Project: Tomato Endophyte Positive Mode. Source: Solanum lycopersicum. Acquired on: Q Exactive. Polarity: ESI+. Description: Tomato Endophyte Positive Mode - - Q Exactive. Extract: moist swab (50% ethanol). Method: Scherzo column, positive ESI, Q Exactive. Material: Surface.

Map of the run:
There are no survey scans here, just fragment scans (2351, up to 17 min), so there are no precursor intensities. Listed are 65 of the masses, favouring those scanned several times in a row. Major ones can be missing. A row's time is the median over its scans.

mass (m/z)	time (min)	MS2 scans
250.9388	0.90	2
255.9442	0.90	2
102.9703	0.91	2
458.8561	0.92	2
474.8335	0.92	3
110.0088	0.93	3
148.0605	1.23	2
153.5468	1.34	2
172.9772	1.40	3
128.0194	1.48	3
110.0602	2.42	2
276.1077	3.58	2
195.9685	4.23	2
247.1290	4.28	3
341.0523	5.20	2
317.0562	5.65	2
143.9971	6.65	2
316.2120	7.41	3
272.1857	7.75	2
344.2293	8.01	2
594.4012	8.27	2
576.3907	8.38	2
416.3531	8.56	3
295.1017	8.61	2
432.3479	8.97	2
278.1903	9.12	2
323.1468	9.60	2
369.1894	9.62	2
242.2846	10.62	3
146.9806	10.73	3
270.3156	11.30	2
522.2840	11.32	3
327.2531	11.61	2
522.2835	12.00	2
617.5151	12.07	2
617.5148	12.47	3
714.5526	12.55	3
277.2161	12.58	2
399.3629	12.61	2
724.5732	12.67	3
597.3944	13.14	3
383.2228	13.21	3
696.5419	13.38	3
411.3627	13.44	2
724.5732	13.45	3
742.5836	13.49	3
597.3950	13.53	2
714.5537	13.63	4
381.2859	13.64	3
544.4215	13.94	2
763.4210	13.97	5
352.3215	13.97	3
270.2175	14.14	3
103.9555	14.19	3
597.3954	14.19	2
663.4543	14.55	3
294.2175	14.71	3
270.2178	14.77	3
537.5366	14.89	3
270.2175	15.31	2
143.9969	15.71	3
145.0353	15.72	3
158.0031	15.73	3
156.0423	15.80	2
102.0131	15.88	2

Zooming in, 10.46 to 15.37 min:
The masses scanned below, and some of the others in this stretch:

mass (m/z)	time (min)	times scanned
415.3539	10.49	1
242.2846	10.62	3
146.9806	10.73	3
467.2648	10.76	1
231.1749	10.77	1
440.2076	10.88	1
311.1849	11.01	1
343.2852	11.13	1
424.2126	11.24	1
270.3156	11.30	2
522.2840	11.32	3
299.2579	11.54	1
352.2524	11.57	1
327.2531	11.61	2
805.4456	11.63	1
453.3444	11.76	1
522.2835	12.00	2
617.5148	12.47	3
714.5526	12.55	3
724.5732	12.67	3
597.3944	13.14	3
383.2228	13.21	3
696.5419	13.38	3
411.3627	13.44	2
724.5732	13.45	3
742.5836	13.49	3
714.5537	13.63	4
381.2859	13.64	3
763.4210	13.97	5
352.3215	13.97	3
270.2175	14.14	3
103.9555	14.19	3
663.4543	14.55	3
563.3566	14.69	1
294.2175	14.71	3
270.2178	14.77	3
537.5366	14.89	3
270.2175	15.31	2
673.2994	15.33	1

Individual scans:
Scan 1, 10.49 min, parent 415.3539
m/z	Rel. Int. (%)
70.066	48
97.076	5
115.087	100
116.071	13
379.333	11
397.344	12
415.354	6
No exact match. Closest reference: 3-hydroxyhexadecanoyl ornithine, CCCCCCCCCCCCCC(O)CC(=O)NC(CCCN)C(=O)O ([M+H]+ 387.3217), shifted by +28.0313 (+C2H4). 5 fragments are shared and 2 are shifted. So [M+H]+ of C23H46N2O4. The formula is firmer than the structure.
Assigned peaks:
m/z 70.066 C4H8N+
m/z 115.087 C5H11N2O+
m/z 116.071 C5H10NO2+
m/z 379.333 C23H43N2O2+ (2 H2O lost)
m/z 397.344 C23H45N2O3+ (H2O lost)
m/z 415.354 C23H47N2O4+ precursor

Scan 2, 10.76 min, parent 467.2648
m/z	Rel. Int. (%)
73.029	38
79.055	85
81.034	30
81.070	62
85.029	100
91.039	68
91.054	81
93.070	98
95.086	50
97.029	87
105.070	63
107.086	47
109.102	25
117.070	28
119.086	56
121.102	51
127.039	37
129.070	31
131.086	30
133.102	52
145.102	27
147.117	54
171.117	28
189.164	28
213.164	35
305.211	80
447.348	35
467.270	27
Probably MGMG 16:4, C25H40O9, as [M+H-H2O]+. (p = 0.77).
Assigned peaks:
m/z 73.029 C3H5O2+
m/z 79.055 C6H7+
m/z 81.034 C5H5O+
m/z 81.070 C6H9+
m/z 85.029 C4H5O2+
m/z 91.039 C3H7O3+
m/z 91.054 C7H7+
m/z 93.070 C7H9+
m/z 95.086 C7H11+
m/z 97.029 C5H5O2+
m/z 105.070 C8H9+
m/z 107.086 C8H11+
m/z 109.102 C8H13+
m/z 117.070 C9H9+
m/z 119.086 C9H11+
m/z 121.102 C9H13+
m/z 127.039 C6H7O3+
m/z 129.070 C10H9+
m/z 131.086 C10H11+
m/z 133.102 C10H13+
m/z 145.102 C11H13+
m/z 147.117 C11H15+
m/z 171.117 C13H15+
m/z 189.164 C14H21+
m/z 213.164 C16H21+
m/z 305.211 C19H29O3+
m/z 467.270 C25H39O8+ precursor

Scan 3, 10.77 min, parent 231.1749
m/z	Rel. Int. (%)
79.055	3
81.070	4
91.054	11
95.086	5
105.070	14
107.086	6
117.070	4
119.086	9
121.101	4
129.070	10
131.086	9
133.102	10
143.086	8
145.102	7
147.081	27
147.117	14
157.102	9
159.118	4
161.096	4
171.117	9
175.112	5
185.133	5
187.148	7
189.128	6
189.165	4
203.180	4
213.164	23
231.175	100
The ion is C16H23O+. (p = 1.00).
Assigned peaks:
m/z 79.055 C6H7+
m/z 81.070 C6H9+
m/z 91.054 C7H7+
m/z 95.086 C7H11+
m/z 105.070 C8H9+
m/z 107.086 C8H11+
m/z 117.070 C9H9+
m/z 119.086 C9H11+
m/z 121.101 C9H13+
m/z 129.070 C10H9+
m/z 131.086 C10H11+
m/z 133.102 C10H13+ (C6H10O lost)
m/z 143.086 C11H11+ (C5H12O lost)
m/z 145.102 C11H13+ (C5H10O lost)
m/z 147.081 C10H11O+ (C6H12 lost)
m/z 147.117 C11H15+ (C5H8O lost)
m/z 157.102 C12H13+ (C4H10O lost)
m/z 159.118 C12H15+ (C4H8O lost)
m/z 161.096 C11H13O+ (C5H10 lost)
m/z 171.117 C13H15+ (C3H8O lost)
m/z 175.112 C12H15O+ (C4H8 lost)
m/z 185.133 C14H17+ (C2H6O lost)
m/z 187.148 C14H19+ (C2H4O lost)
m/z 189.128 C13H17O+ (C3H6 lost)
m/z 189.165 C14H21+ (C2H2O lost)
m/z 203.180 C15H23+ (CO lost)
m/z 213.164 C16H21+ (H2O lost)
m/z 231.175 C16H23O+ precursor

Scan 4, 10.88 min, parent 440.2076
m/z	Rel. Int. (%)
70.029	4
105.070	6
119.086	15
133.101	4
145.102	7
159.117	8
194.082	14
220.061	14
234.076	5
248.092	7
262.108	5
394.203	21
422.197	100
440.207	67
The ion is C25H30NO6+. (p = 0.97).
Assigned peaks:
m/z 70.029 C3H4NO+
m/z 105.070 C8H9+
m/z 119.086 C9H11+
m/z 133.101 C10H13+
m/z 145.102 C11H13+
m/z 159.117 C12H15+
m/z 194.082 C10H12NO3+
m/z 220.061 C11H10NO4+
m/z 234.076 C12H12NO4+
m/z 248.092 C13H14NO4+
m/z 262.108 C14H16NO4+
m/z 394.203 C24H28NO4+ (CH2O2 lost)
m/z 422.197 C25H28NO5+ (H2O lost)
m/z 440.207 C25H30NO6+ precursor

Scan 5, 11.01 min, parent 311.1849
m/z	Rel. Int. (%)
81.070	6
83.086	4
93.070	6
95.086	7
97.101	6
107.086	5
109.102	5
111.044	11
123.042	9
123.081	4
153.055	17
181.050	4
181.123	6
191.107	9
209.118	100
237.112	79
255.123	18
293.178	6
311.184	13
Tentative composition C17H27O5+. (p = 0.89).
Assigned peaks:
m/z 81.070 C6H9+
m/z 83.086 C6H11+
m/z 93.070 C7H9+
m/z 95.086 C7H11+
m/z 97.101 C7H13+
m/z 107.086 C8H11+
m/z 109.102 C8H13+
m/z 111.044 C6H7O2+
m/z 123.081 C8H11O+
m/z 153.055 C8H9O3+
m/z 181.050 C9H9O4+
m/z 181.123 C11H17O2+
m/z 191.107 C12H15O2+
m/z 209.118 C12H17O3+
m/z 237.112 C13H17O4+ (C4H10O lost)
m/z 255.123 C13H19O5+ (C4H8 lost)
m/z 311.184 C17H27O5+ precursor

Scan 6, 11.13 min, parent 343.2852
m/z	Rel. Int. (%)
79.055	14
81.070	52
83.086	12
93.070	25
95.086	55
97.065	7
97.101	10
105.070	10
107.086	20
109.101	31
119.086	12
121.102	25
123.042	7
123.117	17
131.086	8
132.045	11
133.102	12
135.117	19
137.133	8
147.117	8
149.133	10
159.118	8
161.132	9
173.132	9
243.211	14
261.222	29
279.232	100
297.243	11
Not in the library, but it fragments like FA 18:2 ethyl ester offset by +34.0055 = +H2O2. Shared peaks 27, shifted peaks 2. So [M+H]+ of C20H38O4. The link is tentative.
Assigned peaks:
m/z 79.055 C6H7+
m/z 81.070 C6H9+
m/z 83.086 C6H11+
m/z 93.070 C7H9+
m/z 95.086 C7H11+
m/z 97.065 C6H9O+
m/z 97.101 C7H13+
m/z 105.070 C8H9+
m/z 107.086 C8H11+
m/z 109.101 C8H13+
m/z 119.086 C9H11+
m/z 121.102 C9H13+
m/z 123.117 C9H15+
m/z 133.102 C10H13+
m/z 135.117 C10H15+
m/z 137.133 C10H17+
m/z 147.117 C11H15+
m/z 149.133 C11H17+
m/z 161.132 C12H17+
m/z 279.232 C18H31O2+
m/z 297.243 C18H33O3+ (C2H6O lost)

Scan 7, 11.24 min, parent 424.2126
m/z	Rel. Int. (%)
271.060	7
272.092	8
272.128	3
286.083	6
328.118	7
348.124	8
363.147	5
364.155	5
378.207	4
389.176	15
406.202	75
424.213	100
Tentative composition C25H30NO5+. (p = 0.50).
Assigned peaks:
m/z 271.060 C15H11O5+
m/z 272.092 C15H14NO4+
m/z 272.128 C16H18NO3+
m/z 328.118 C18H18NO5+ (C7H12 lost)
m/z 364.155 C22H22NO4+ (C3H8O lost)
m/z 378.207 C24H28NO3+ (CH2O2 lost)
m/z 389.176 C25H25O4+ (H2O + NH3 lost)
m/z 406.202 C25H28NO4+ (H2O lost)
m/z 424.213 C25H30NO5+ precursor

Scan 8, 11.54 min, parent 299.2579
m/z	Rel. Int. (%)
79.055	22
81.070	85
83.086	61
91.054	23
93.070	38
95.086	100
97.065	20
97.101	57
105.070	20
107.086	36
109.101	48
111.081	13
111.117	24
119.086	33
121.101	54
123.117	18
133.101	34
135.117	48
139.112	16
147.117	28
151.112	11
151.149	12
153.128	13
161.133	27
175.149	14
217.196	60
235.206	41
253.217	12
The ion is C18H35O3+. (p = 1.00).
Assigned peaks:
m/z 79.055 C6H7+
m/z 81.070 C6H9+
m/z 83.086 C6H11+
m/z 91.054 C7H7+
m/z 93.070 C7H9+
m/z 95.086 C7H11+
m/z 97.065 C6H9O+
m/z 97.101 C7H13+
m/z 105.070 C8H9+
m/z 107.086 C8H11+
m/z 109.101 C8H13+
m/z 111.081 C7H11O+
m/z 111.117 C8H15+
m/z 119.086 C9H11+
m/z 121.101 C9H13+
m/z 123.117 C9H15+
m/z 133.101 C10H13+
m/z 135.117 C10H15+
m/z 139.112 C9H15O+
m/z 147.117 C11H15+
m/z 151.112 C10H15O+
m/z 151.149 C11H19+
m/z 153.128 C10H17O+
m/z 161.133 C12H17+
m/z 217.196 C16H25+
m/z 235.206 C16H27O+
m/z 253.217 C16H29O2+ (C2H6O lost)

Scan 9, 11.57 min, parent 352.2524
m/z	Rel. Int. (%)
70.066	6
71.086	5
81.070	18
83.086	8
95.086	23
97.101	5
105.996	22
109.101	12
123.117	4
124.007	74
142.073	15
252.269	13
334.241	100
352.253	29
Likely formula C17H37NO4S ([M+H]+, ion C17H38NO4S+). (p = 0.99).
Assigned peaks:
m/z 70.066 C4H8N+
m/z 71.086 C5H11+
m/z 81.070 C6H9+
m/z 83.086 C6H11+
m/z 95.086 C7H11+
m/z 97.101 C7H13+
m/z 105.996 C2H4NO2S+
m/z 109.101 C8H13+
m/z 123.117 C9H15+
m/z 124.007 C2H6NO3S+
m/z 252.269 C17H34N+
m/z 334.241 C17H36NO3S+ (H2O lost)
m/z 352.253 C17H38NO4S+ precursor

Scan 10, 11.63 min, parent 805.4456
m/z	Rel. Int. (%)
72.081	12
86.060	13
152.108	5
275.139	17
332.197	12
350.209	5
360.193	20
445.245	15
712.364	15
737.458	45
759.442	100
Mass differences fit CH2O2 to 759.442. By mass alone: 86.060 C4H8NO+, 72.081 C4H10N+. Formula: undetermined. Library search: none.

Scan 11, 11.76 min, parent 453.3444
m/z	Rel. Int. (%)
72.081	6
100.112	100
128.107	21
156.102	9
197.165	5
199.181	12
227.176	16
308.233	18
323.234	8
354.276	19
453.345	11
Tentative composition C24H45N4O4+. (p = 0.87).
Assigned peaks:
m/z 72.081 C4H10N+
m/z 100.112 C6H14N+
m/z 128.107 C7H14NO+
m/z 156.102 C8H14NO2+
m/z 197.165 C11H21N2O+
m/z 199.181 C11H23N2O+
m/z 227.176 C12H23N2O2+
m/z 308.233 C17H30N3O2+
m/z 323.234 C18H31N2O3+
m/z 354.276 C19H36N3O3+ (C5H9NO lost)
m/z 453.345 C24H45N4O4+ precursor

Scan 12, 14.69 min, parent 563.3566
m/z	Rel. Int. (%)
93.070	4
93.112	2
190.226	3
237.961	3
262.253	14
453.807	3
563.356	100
Tentative composition C30H52NaO8+. This scan alone may not settle the call.

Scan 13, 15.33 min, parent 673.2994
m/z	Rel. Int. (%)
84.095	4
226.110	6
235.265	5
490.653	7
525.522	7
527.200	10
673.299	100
The ion is C38H42N4NaO6+. Another ion of the same compound would help confirm this.

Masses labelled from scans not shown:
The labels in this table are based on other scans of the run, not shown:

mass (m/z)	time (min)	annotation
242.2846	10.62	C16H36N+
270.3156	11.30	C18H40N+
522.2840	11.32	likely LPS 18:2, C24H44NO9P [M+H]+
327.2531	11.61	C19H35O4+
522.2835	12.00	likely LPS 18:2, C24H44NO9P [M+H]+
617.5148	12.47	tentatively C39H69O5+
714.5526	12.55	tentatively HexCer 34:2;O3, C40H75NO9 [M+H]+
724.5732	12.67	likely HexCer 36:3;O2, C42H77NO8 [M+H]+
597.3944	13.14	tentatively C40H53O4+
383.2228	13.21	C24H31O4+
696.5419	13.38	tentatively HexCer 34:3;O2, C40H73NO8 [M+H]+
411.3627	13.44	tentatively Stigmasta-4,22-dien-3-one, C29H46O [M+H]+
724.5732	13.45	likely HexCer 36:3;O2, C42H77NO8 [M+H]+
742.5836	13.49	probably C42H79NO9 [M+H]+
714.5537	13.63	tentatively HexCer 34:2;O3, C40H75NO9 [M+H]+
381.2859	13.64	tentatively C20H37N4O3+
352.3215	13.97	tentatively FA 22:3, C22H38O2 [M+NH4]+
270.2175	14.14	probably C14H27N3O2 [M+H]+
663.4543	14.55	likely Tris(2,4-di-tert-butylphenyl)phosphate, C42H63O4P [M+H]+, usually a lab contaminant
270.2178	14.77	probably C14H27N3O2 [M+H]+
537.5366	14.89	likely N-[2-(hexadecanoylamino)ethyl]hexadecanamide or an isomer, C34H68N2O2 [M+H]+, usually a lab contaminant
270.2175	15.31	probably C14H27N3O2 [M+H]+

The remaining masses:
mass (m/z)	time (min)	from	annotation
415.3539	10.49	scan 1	probably C23H46N2O4 [M+H]+
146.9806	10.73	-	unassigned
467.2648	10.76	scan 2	likely MGMG 16:4, C25H40O9 [M+H-H2O]+
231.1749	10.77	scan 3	C16H23O+
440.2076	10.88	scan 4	C25H30NO6+
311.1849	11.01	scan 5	tentatively C17H27O5+
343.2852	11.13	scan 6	probably C20H38O4 [M+H]+
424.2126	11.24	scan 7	tentatively C25H30NO5+
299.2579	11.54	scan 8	C18H35O3+
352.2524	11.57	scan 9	probably C17H37NO4S [M+H]+
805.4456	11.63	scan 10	unassigned
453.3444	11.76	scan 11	tentatively C24H45N4O4+
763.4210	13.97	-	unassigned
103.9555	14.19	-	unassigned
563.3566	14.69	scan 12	tentatively C30H52NaO8+
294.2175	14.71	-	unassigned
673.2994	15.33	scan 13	probably C38H42N4NaO6+